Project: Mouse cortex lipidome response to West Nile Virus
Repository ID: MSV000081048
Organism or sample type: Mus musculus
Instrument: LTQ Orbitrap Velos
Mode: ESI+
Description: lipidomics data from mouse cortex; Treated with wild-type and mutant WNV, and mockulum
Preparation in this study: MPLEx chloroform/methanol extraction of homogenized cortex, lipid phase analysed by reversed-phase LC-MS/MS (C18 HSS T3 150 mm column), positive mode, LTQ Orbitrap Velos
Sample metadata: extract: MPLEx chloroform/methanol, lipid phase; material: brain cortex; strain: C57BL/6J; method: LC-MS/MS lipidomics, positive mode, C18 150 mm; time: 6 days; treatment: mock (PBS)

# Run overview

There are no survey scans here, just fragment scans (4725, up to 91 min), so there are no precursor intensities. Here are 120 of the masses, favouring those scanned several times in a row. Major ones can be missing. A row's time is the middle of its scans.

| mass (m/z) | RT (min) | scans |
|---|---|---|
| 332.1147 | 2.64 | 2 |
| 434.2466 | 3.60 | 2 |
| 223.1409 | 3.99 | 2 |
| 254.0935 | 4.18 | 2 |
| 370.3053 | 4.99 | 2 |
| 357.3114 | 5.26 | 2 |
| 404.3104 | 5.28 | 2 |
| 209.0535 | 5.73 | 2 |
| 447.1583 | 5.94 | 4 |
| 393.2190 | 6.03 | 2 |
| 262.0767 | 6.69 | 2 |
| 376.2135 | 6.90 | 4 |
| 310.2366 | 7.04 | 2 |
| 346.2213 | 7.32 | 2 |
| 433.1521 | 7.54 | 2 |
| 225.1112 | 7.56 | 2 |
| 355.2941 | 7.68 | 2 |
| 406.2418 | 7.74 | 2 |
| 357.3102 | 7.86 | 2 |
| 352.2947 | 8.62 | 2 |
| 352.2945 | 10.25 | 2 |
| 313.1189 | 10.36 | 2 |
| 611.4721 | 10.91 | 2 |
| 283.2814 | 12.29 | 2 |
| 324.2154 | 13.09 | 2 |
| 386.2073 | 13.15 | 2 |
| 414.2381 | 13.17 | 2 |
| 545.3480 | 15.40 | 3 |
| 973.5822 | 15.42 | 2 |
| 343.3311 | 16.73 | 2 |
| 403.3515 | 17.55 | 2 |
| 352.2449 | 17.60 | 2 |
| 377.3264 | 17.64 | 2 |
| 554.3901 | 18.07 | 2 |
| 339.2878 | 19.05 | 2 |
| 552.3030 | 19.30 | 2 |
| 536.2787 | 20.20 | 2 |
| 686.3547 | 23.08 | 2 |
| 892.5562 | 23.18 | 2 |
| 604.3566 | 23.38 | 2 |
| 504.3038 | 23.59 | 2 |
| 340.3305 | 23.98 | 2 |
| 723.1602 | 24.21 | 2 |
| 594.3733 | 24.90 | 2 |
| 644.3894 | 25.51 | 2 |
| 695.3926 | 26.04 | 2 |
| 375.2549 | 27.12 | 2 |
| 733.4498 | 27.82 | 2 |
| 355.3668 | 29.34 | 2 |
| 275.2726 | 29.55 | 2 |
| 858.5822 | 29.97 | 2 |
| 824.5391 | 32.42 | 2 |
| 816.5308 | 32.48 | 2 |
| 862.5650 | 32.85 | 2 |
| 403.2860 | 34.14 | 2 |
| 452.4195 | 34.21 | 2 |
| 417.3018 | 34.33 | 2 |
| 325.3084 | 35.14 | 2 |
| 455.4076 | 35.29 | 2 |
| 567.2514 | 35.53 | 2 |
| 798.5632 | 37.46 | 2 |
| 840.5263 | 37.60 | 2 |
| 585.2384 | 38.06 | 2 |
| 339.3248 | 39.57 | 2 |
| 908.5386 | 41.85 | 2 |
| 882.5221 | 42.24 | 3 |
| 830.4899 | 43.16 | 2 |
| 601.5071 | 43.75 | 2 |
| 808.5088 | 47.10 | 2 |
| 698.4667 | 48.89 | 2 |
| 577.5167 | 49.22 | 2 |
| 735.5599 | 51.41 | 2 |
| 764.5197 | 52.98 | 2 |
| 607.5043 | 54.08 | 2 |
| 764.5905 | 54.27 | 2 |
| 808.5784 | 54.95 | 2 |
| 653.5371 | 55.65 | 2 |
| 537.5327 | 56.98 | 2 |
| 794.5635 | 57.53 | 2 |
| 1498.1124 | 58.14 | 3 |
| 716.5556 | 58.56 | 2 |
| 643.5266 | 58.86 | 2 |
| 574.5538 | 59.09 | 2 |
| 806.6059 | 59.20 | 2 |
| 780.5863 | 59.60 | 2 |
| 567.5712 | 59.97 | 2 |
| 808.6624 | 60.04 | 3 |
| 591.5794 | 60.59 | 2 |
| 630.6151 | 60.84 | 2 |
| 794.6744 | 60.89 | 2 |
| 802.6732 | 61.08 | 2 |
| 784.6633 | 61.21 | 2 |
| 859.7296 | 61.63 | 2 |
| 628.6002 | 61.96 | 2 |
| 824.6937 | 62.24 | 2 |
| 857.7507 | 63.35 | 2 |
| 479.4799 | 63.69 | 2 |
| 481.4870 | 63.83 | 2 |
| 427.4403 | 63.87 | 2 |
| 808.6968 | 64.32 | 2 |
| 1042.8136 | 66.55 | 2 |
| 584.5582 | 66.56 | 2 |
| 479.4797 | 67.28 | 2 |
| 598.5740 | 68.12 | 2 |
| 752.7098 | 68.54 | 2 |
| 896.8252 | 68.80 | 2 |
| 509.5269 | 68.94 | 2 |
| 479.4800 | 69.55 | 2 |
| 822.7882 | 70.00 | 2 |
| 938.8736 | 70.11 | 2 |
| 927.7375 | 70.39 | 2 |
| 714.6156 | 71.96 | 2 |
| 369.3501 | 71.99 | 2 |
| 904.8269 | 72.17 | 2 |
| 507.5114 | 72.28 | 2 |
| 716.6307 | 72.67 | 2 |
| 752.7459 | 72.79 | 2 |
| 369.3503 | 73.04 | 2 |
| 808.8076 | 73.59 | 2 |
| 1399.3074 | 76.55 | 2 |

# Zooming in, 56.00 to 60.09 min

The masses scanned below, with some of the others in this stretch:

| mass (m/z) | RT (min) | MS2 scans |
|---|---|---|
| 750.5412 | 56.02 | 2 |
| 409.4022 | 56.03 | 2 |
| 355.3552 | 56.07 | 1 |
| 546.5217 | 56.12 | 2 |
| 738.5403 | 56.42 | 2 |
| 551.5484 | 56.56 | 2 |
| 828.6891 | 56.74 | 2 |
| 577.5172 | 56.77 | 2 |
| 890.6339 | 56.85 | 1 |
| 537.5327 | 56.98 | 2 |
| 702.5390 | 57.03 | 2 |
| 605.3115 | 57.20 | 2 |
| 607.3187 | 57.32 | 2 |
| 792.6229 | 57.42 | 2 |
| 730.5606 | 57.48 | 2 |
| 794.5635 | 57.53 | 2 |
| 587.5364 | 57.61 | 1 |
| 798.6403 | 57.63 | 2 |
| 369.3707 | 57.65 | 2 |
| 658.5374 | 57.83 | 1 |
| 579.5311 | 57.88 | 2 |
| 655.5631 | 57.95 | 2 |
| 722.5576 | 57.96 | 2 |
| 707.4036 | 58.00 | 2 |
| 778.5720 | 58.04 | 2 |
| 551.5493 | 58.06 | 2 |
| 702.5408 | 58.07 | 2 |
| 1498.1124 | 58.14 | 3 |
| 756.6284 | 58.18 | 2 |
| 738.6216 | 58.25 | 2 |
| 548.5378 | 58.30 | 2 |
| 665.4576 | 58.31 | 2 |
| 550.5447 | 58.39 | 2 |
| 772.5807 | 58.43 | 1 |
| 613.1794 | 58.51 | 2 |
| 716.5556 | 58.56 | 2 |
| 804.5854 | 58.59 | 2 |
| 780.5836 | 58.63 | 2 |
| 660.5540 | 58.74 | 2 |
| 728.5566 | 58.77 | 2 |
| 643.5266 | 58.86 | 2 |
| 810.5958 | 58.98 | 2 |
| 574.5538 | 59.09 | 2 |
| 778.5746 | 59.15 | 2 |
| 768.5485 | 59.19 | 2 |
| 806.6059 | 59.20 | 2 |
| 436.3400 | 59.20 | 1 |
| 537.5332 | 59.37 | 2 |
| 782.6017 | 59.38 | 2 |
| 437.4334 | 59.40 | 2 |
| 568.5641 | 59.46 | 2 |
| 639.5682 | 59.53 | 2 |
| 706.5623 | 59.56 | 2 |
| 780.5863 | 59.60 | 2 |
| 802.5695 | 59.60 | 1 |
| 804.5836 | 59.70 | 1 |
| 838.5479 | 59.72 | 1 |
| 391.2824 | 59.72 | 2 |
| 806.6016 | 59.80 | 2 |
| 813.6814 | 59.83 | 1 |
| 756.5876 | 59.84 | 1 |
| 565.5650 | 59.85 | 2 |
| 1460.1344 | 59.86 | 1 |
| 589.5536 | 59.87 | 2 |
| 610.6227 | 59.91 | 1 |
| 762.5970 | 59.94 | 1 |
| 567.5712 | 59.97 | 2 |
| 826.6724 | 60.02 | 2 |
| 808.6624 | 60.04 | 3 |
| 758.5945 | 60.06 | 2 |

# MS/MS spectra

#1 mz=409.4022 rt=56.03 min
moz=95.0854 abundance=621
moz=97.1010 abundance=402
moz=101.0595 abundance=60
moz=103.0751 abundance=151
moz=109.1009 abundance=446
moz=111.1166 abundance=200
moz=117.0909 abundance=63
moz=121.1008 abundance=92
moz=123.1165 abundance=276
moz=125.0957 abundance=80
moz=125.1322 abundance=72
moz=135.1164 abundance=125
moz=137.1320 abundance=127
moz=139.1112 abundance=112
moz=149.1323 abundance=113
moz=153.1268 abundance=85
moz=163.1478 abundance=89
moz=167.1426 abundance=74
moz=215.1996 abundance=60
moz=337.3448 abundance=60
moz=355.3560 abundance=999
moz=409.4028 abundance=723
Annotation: Best formula C27H52O2 as [M+H]+; not identified further.
Annotated peaks:
  95.0854 C7H11+
  97.1010 C7H13+
  101.0595 C5H9O2+
  103.0751 C5H11O2+
  109.1009 C8H13+
  111.1166 C8H15+
  117.0909 C6H13O2+
  121.1008 C9H13+
  123.1165 C9H15+
  125.0957 C8H13O+
  125.1322 C9H17+
  135.1164 C10H15+
  137.1320 C10H17+
  139.1112 C9H15O+
  149.1323 C11H17+
  153.1268 C10H17O+
  163.1478 C12H19+
  167.1426 C11H19O+
  215.1996 C13H27O2+
  337.3448 C23H45O+ loss of C4H8O
  355.3560 C23H47O2+ loss of C4H6
  409.4028 C27H53O2+ precursor

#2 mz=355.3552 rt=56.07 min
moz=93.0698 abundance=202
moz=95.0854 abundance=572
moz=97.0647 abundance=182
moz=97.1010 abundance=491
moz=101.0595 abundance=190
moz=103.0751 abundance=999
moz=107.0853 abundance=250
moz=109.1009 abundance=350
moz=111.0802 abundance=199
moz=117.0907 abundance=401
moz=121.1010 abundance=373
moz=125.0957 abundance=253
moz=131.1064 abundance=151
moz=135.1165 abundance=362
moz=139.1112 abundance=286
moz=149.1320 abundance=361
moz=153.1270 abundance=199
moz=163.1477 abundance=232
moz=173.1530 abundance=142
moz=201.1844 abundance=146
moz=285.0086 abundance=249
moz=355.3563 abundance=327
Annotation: Composition C23H47O2+; not identified further. Class: Fatty Acyls.
Annotated peaks:
  93.0698 C7H9+
  95.0854 C7H11+
  97.0647 C6H9O+
  97.1010 C7H13+
  101.0595 C5H9O2+
  103.0751 C5H11O2+
  107.0853 C8H11+
  109.1009 C8H13+
  111.0802 C7H11O+
  117.0907 C6H13O2+
  121.1010 C9H13+
  125.0957 C8H13O+
  131.1064 C7H15O2+
  135.1165 C10H15+
  139.1112 C9H15O+
  149.1320 C11H17+
  153.1270 C10H17O+
  163.1477 C12H19+
  173.1530 C10H21O2+
  201.1844 C12H25O2+
  355.3563 C23H47O2+ precursor

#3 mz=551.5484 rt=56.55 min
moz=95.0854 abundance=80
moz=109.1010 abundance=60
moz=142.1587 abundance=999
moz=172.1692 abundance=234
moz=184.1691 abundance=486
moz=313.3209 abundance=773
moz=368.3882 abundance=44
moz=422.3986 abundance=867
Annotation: Likely formula C35H70N2O2 ([M+H]+, ion C35H71N2O2+). Class: Fatty Acyls.
Annotated peaks:
  95.0854 C7H11+
  109.1010 C8H13+
  142.1587 C9H20N+
  172.1692 C10H22NO+
  184.1691 C11H22NO+
  313.3209 C19H41N2O+
  368.3882 C24H50NO+
  422.3986 C27H52NO2+

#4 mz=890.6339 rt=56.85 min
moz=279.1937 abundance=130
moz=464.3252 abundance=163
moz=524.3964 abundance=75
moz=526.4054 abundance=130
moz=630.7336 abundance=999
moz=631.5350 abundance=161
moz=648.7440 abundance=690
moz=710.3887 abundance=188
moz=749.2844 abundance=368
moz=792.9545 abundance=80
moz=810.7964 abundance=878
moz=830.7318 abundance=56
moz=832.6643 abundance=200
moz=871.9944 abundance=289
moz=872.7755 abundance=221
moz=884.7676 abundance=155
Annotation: Best ion formula, uncertain: C48H92NO11S+. A better scan would help confirm this. Some main peaks are unassigned, so the spectrum may be mixed.

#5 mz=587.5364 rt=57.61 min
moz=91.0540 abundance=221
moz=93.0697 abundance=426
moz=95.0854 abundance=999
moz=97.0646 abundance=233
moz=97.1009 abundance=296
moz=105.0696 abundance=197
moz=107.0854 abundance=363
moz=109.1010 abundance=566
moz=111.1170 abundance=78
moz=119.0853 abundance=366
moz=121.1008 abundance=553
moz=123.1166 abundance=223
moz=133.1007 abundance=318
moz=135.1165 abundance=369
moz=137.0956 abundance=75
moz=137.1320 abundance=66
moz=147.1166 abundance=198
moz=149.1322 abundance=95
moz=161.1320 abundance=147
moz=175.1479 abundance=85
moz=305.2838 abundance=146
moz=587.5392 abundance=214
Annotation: Best ion formula, uncertain: C39H71O3+.
Annotated peaks:
  91.0540 C7H7+
  93.0697 C7H9+
  95.0854 C7H11+
  97.0646 C6H9O+
  97.1009 C7H13+
  105.0696 C8H9+
  107.0854 C8H11+
  109.1010 C8H13+
  111.1170 C8H15+
  119.0853 C9H11+
  121.1008 C9H13+
  123.1166 C9H15+
  133.1007 C10H13+
  135.1165 C10H15+
  137.0956 C9H13O+
  137.1320 C10H17+
  147.1166 C11H15+
  149.1322 C11H17+
  161.1320 C12H17+
  175.1479 C13H19+
  305.2838 C21H37O+
  587.5392 C39H71O3+ precursor

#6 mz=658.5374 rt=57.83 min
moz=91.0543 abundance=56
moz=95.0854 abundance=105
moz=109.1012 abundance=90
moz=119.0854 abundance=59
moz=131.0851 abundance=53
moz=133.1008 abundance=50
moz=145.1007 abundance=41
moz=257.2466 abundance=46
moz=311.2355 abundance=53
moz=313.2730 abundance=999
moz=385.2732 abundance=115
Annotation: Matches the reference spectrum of DG 16:0_22:6: C41H68O5, ion [M+NH4]+. (diacylglycerol).
Annotated peaks:
  91.0543 C7H7+
  95.0854 C7H11+
  109.1012 C8H13+
  119.0854 C9H11+
  131.0851 C10H11+
  133.1008 C10H13+
  145.1007 C11H13+
  257.2466 C16H33O2+
  311.2355 C22H31O+
  313.2730 C19H37O3+
  385.2732 C25H37O3+

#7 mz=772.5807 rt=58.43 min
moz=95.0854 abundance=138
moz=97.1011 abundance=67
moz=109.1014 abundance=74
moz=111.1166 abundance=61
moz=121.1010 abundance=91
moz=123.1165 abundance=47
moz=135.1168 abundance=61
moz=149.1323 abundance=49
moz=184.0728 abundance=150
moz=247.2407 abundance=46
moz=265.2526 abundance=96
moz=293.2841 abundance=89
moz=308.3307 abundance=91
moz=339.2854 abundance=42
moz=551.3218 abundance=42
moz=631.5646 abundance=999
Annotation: Composition C43H83NO8P+; not identified further. Class: Glycerophospholipids.
Annotated peaks:
  95.0854 C7H11+
  97.1011 C7H13+
  109.1014 C8H13+
  111.1166 C8H15+
  121.1010 C9H13+
  123.1165 C9H15+
  135.1168 C10H15+
  149.1323 C11H17+
  184.0728 C5H15NO4P+
  247.2407 C18H31+
  265.2526 C18H33O+
  293.2841 C20H37O+
  308.3307 C21H42N+
  631.5646 C41H75O4+

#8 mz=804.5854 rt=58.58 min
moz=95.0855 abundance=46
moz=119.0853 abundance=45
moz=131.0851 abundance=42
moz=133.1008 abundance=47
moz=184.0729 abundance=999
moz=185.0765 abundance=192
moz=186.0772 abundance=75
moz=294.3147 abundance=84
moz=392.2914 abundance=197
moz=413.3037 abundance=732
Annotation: Composition C47H83NO7P+; not identified further. Class: Glycerophospholipids.
Annotated peaks:
  95.0855 C7H11+
  119.0853 C9H11+
  131.0851 C10H11+
  133.1008 C10H13+
  184.0729 C5H15NO4P+
  294.3147 C20H40N+
  392.2914 C20H43NO4P+

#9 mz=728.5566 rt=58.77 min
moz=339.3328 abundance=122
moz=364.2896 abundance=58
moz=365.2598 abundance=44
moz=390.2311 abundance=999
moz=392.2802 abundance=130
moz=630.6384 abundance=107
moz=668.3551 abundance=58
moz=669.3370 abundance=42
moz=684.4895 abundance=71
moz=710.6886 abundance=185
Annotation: Tentatively the lipid PE 36:1 (C41H80NO8P, [M+H-H2O]+).
Annotated peaks:
  390.2311 C23H35O3P+•
  392.2802 C23H38NO4+

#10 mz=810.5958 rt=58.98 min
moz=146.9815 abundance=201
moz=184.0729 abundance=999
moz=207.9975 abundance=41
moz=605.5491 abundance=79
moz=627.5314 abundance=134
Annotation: Composition C44H86NNaO8P+; not identified further. Class: Glycerophospholipids.
Annotated peaks:
  146.9815 C2H5NaO4P+
  207.9975 C3H8NNaO6P+

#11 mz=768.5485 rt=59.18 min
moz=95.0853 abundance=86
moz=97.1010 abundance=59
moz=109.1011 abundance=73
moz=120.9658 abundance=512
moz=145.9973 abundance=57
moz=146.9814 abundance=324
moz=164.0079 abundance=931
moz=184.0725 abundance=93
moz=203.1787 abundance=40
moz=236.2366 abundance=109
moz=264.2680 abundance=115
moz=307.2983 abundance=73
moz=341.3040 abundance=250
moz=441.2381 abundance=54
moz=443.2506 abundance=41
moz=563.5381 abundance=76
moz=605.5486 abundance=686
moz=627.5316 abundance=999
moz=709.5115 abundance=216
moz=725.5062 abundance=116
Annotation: Composition C41H80NNaO8P+; not identified further. Class: Glycerophospholipids.
Annotated peaks:
  95.0853 C7H11+
  97.1010 C7H13+
  109.1011 C8H13+
  145.9973 C2H6NNaO3P+
  146.9814 C2H5NaO4P+
  164.0079 C2H8NNaO4P+
  203.1787 C15H23+
  236.2366 C16H30N+
  264.2680 C18H34N+
  307.2983 C21H39O+
  341.3040 C21H41O3+
  441.2381 C21H39NaO6P+
  627.5316 C39H72NaO4+
  709.5115 C39H75NaO7P+ loss of C2H5NO
  725.5062 C39H75NaO8P+ loss of C2H5N

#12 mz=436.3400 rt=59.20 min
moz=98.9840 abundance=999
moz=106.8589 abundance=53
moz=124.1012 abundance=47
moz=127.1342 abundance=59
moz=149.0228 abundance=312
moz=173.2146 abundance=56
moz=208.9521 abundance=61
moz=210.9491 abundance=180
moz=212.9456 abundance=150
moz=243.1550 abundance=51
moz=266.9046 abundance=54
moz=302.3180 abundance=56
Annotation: Best ion formula, uncertain: C26H46NO4+. Some main peaks are unassigned, so the spectrum may be mixed.

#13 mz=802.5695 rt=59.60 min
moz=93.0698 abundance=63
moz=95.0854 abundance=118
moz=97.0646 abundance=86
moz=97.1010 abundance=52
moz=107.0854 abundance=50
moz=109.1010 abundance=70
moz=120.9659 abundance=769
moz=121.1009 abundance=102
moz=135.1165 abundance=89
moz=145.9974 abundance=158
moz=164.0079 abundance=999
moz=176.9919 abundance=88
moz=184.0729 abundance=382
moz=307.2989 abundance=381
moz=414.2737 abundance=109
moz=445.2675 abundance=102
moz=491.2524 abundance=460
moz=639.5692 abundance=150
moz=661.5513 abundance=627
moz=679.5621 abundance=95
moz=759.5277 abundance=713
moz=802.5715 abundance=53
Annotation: Best ion formula, uncertain: C45H82NNaO7P+. Class: Glycerophospholipids.
Annotated peaks:
  93.0698 C7H9+
  95.0854 C7H11+
  97.0646 C6H9O+
  97.1010 C7H13+
  107.0854 C8H11+
  109.1010 C8H13+
  121.1009 C9H13+
  135.1165 C10H15+
  145.9974 C2H6NNaO3P+
  164.0079 C2H8NNaO4P+
  176.9919 C3H7NaO5P+
  307.2989 C21H39O+
  414.2737 C20H42NNaO4P+
  445.2675 C21H43NaO6P+
  491.2524 C25H41NaO6P+
  661.5513 C43H74NaO3+
  759.5277 C43H77NaO7P+ loss of C2H5N
  802.5715 C45H82NNaO7P+ precursor

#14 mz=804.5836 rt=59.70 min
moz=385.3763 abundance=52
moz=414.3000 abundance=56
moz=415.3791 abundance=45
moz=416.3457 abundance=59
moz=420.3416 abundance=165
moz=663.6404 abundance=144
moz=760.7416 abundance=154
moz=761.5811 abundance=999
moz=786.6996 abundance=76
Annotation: Best ion formula, uncertain: C47H83NO7P+. Class: Glycerophospholipids. A better scan would help confirm this.
Annotated peaks:
  414.3000 C26H40NO3+
  415.3791 C25H51O4+
  761.5811 C46H82O6P+ loss of HNCO

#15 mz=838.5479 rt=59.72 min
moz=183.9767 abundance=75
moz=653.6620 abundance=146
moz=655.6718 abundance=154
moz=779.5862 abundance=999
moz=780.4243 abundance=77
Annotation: Best ion formula, uncertain: C46H79NO10P+. What was isolated is the M+2 isotope of that ion.

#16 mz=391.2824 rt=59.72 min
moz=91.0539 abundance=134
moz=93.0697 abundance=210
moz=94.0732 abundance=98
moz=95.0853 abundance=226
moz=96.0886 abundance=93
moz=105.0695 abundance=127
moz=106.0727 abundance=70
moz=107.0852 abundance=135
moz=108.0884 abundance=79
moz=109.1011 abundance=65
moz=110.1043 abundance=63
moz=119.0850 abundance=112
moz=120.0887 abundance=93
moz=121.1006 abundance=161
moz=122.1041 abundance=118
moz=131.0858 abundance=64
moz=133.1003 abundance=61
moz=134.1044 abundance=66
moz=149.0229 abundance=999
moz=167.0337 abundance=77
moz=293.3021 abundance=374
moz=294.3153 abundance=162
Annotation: Composition C24H39O4+; not identified further.
Annotated peaks:
  91.0539 C7H7+
  93.0697 C7H9+
  95.0853 C7H11+
  105.0695 C8H9+
  107.0852 C8H11+
  109.1011 C8H13+
  119.0850 C9H11+
  121.1006 C9H13+
  131.0858 C10H11+
  133.1003 C10H13+
  149.0229 C8H5O3+
  167.0337 C8H7O4+

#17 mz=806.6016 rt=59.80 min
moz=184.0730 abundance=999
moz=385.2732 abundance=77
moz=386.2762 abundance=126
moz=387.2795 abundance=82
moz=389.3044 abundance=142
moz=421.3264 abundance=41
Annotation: Best ion formula, uncertain: C47H85NO7P+. Another ion of the same compound would help confirm this.
Annotated peaks:
  184.0730 C5H15NO4P+
  385.2732 C25H37O3+
  389.3044 C25H41O3+

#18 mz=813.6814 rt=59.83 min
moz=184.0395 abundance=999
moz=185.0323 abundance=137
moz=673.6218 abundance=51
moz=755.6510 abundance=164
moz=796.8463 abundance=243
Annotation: Best ion formula, uncertain: C47H94N2O6P+.
Annotated peaks:
  184.0395 C11H6NO2+
  185.0323 C3H10N2O5P+

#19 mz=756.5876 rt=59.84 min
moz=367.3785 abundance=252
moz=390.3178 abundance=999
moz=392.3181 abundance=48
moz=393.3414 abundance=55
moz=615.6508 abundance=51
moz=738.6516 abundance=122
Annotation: Best ion formula, uncertain: C43H83NO7P+. A better scan would help confirm this.

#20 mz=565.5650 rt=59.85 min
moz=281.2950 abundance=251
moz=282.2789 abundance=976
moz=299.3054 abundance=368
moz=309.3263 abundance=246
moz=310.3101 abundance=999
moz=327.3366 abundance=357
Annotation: [M+H]+ of C36H72N2O2; probably N-[2-(hexadecanoylamino)ethyl]octadecanamide, CCCCCCCCCCCCCCCCCC(=O)NCCNC(=O)CCCCCCCCCCCCCCC or a near isomer. Class: Fatty Acyls.
Annotated peaks:
  281.2950 C18H37N2+
  282.2789 C18H36NO+
  299.3054 C18H39N2O+
  309.3263 C20H41N2+
  310.3101 C20H40NO+
  327.3366 C20H43N2O+

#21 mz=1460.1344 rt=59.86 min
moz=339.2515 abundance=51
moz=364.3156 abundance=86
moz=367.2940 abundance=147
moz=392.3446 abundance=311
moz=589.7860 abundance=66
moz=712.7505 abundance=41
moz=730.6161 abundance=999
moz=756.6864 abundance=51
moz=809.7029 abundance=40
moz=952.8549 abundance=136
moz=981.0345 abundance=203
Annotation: Best ion formula, uncertain: C82H161N2O14P2+. Another ion of the same compound would help confirm this. Some main peaks are unassigned, so the spectrum may be mixed.

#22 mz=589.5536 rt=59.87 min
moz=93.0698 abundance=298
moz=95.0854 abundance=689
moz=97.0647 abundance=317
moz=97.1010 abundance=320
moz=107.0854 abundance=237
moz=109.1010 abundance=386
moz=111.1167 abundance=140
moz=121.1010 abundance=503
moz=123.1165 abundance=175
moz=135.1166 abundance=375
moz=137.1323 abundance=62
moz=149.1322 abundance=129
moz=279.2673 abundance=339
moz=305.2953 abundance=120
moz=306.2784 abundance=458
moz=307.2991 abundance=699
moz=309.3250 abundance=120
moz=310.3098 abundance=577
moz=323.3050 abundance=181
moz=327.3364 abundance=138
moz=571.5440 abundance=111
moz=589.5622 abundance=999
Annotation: Best ion formula, uncertain: C39H73O3+.
Annotated peaks:
  93.0698 C7H9+
  95.0854 C7H11+
  97.0647 C6H9O+
  97.1010 C7H13+
  107.0854 C8H11+
  109.1010 C8H13+
  111.1167 C8H15+
  121.1010 C9H13+
  123.1165 C9H15+
  135.1166 C10H15+
  137.1323 C10H17+
  149.1322 C11H17+
  279.2673 C19H35O+
  307.2991 C21H39O+
  571.5440 C39H71O2+ loss of H2O

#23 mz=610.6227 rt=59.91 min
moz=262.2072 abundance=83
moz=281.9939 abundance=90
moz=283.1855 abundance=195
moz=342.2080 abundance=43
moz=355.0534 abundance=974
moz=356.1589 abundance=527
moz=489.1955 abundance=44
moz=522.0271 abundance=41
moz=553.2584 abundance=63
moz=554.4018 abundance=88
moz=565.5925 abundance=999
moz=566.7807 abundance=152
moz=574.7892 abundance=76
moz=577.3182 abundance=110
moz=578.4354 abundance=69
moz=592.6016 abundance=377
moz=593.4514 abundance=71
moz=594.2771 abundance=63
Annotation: Likely siloxane background ion. A better scan would help confirm this.

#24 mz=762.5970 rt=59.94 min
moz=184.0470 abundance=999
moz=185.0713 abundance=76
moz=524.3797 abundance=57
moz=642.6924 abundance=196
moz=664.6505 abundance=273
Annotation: Best ion formula, uncertain: C42H85NO8P+. Some main peaks are unassigned, so the spectrum may be mixed.

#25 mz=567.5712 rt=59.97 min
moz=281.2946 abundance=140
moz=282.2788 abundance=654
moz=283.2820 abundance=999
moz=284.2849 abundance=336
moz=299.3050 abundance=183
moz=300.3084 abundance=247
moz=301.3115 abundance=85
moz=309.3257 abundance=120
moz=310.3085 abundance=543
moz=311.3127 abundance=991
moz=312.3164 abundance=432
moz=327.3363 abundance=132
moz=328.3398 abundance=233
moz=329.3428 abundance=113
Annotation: Composition C36H73N2O2+; not identified further. What was isolated is the M+2 isotope of that ion.

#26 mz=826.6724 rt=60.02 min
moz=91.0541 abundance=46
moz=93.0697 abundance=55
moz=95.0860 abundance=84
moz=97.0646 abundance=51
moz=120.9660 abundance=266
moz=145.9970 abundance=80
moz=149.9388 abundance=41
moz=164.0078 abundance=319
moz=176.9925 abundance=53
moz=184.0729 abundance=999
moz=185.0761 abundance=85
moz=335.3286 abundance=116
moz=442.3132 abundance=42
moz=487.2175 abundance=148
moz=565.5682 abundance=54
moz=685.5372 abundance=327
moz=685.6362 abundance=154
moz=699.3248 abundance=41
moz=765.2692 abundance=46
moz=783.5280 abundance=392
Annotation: Fragments with one fitting formula: 97.0646 C6H9O+, 95.0860 C7H11+, 93.0697 C7H9+. No confident formula. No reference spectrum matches.

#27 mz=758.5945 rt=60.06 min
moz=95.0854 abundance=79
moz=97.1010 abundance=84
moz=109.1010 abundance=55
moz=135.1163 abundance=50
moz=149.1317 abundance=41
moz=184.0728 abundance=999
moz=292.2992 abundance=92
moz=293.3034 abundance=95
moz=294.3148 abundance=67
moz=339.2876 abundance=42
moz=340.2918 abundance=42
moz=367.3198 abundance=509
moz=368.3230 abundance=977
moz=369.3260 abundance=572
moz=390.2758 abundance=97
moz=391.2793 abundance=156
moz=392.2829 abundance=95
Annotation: Fragments with one fitting formula: 109.1010 C8H13+, 97.1010 C7H13+, 95.0854 C7H11+. No confident formula. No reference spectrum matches.

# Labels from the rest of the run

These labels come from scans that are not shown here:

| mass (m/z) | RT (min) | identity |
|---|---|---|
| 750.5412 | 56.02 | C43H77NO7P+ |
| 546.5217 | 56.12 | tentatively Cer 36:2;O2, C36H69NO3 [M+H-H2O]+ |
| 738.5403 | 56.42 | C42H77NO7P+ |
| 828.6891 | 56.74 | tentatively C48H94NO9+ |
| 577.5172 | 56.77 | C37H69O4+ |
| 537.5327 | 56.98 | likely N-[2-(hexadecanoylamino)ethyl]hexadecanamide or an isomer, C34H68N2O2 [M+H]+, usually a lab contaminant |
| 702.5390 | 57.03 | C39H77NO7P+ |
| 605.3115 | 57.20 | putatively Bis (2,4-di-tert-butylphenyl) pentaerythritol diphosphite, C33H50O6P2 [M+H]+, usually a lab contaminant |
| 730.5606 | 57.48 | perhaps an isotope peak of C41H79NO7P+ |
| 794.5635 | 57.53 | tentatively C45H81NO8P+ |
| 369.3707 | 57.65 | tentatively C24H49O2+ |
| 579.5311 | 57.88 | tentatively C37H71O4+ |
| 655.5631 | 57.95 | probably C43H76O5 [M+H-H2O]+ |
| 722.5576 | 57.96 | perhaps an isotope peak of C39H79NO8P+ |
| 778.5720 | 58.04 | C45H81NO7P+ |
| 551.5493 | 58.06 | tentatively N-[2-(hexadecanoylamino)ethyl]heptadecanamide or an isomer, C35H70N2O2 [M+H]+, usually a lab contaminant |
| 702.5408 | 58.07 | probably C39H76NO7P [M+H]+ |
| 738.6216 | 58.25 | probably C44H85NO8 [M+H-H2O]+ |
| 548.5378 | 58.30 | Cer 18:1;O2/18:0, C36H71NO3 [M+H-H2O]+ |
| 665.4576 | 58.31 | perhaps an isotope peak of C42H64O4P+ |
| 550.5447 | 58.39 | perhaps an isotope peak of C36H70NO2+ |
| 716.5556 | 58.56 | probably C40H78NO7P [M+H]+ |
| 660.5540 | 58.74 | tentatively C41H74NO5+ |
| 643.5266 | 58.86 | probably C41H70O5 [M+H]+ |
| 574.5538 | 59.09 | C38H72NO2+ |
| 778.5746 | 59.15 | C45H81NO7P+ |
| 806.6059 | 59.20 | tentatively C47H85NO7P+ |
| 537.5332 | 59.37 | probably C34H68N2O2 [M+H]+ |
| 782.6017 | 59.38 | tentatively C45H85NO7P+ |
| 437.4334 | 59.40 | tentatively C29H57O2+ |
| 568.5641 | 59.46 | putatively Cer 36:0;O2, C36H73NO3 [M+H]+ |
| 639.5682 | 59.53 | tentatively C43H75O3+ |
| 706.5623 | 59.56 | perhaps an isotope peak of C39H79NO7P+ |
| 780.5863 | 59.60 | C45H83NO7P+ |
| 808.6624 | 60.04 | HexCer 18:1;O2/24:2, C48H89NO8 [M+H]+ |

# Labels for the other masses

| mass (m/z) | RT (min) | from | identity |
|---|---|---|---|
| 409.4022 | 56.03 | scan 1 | probably C27H52O2 [M+H]+ |
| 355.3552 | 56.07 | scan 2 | C23H47O2+ |
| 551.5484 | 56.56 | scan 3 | probably C35H70N2O2 [M+H]+ |
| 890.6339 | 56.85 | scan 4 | tentatively C48H92NO11S+ (the spectrum may be mixed) |
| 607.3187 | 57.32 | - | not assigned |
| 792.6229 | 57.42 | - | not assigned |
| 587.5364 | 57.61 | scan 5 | tentatively C39H71O3+ |
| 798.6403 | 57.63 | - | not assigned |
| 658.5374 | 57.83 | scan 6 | putatively DG 16:0_22:6, C41H68O5 [M+NH4]+ |
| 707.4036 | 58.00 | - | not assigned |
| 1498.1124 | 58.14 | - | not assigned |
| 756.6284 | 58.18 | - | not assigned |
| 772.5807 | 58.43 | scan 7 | C43H83NO8P+ |
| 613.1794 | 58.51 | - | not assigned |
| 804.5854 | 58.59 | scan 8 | C47H83NO7P+ |
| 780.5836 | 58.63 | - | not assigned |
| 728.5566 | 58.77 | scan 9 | tentatively PE 36:1, C41H80NO8P [M+H-H2O]+ |
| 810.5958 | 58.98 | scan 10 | C44H86NNaO8P+ |
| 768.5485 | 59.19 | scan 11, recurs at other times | C41H80NNaO8P+ (perhaps background, or a peak's tail) |
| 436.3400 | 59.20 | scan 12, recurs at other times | tentatively C26H46NO4+ (the spectrum may be mixed) (perhaps background, or a peak's tail) |
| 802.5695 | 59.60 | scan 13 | tentatively C45H82NNaO7P+ |
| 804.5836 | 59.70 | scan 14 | tentatively C47H83NO7P+ |
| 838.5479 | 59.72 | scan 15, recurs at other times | perhaps an isotope peak of C46H79NO10P+ (perhaps background, or a peak's tail) |
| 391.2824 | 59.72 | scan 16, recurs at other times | C24H39O4+ (perhaps background, or a peak's tail) |
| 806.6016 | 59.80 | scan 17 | tentatively C47H85NO7P+ |
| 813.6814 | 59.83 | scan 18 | tentatively C47H94N2O6P+ |
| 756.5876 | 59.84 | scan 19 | tentatively C43H83NO7P+ |
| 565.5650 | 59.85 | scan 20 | likely N-[2-(hexadecanoylamino)ethyl]octadecanamide or an isomer, C36H72N2O2 [M+H]+, usually a lab contaminant |
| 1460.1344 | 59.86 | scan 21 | tentatively C82H161N2O14P2+ (the spectrum may be mixed) |
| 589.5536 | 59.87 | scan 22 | tentatively C39H73O3+ |
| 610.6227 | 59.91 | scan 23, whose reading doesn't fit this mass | not assigned |
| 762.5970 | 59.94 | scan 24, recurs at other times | tentatively C42H85NO8P+ (the spectrum may be mixed) (perhaps background, or a peak's tail) |
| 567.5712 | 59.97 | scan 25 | perhaps an isotope peak of C36H73N2O2+ |
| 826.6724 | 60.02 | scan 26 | not assigned |
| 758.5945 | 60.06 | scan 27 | not assigned |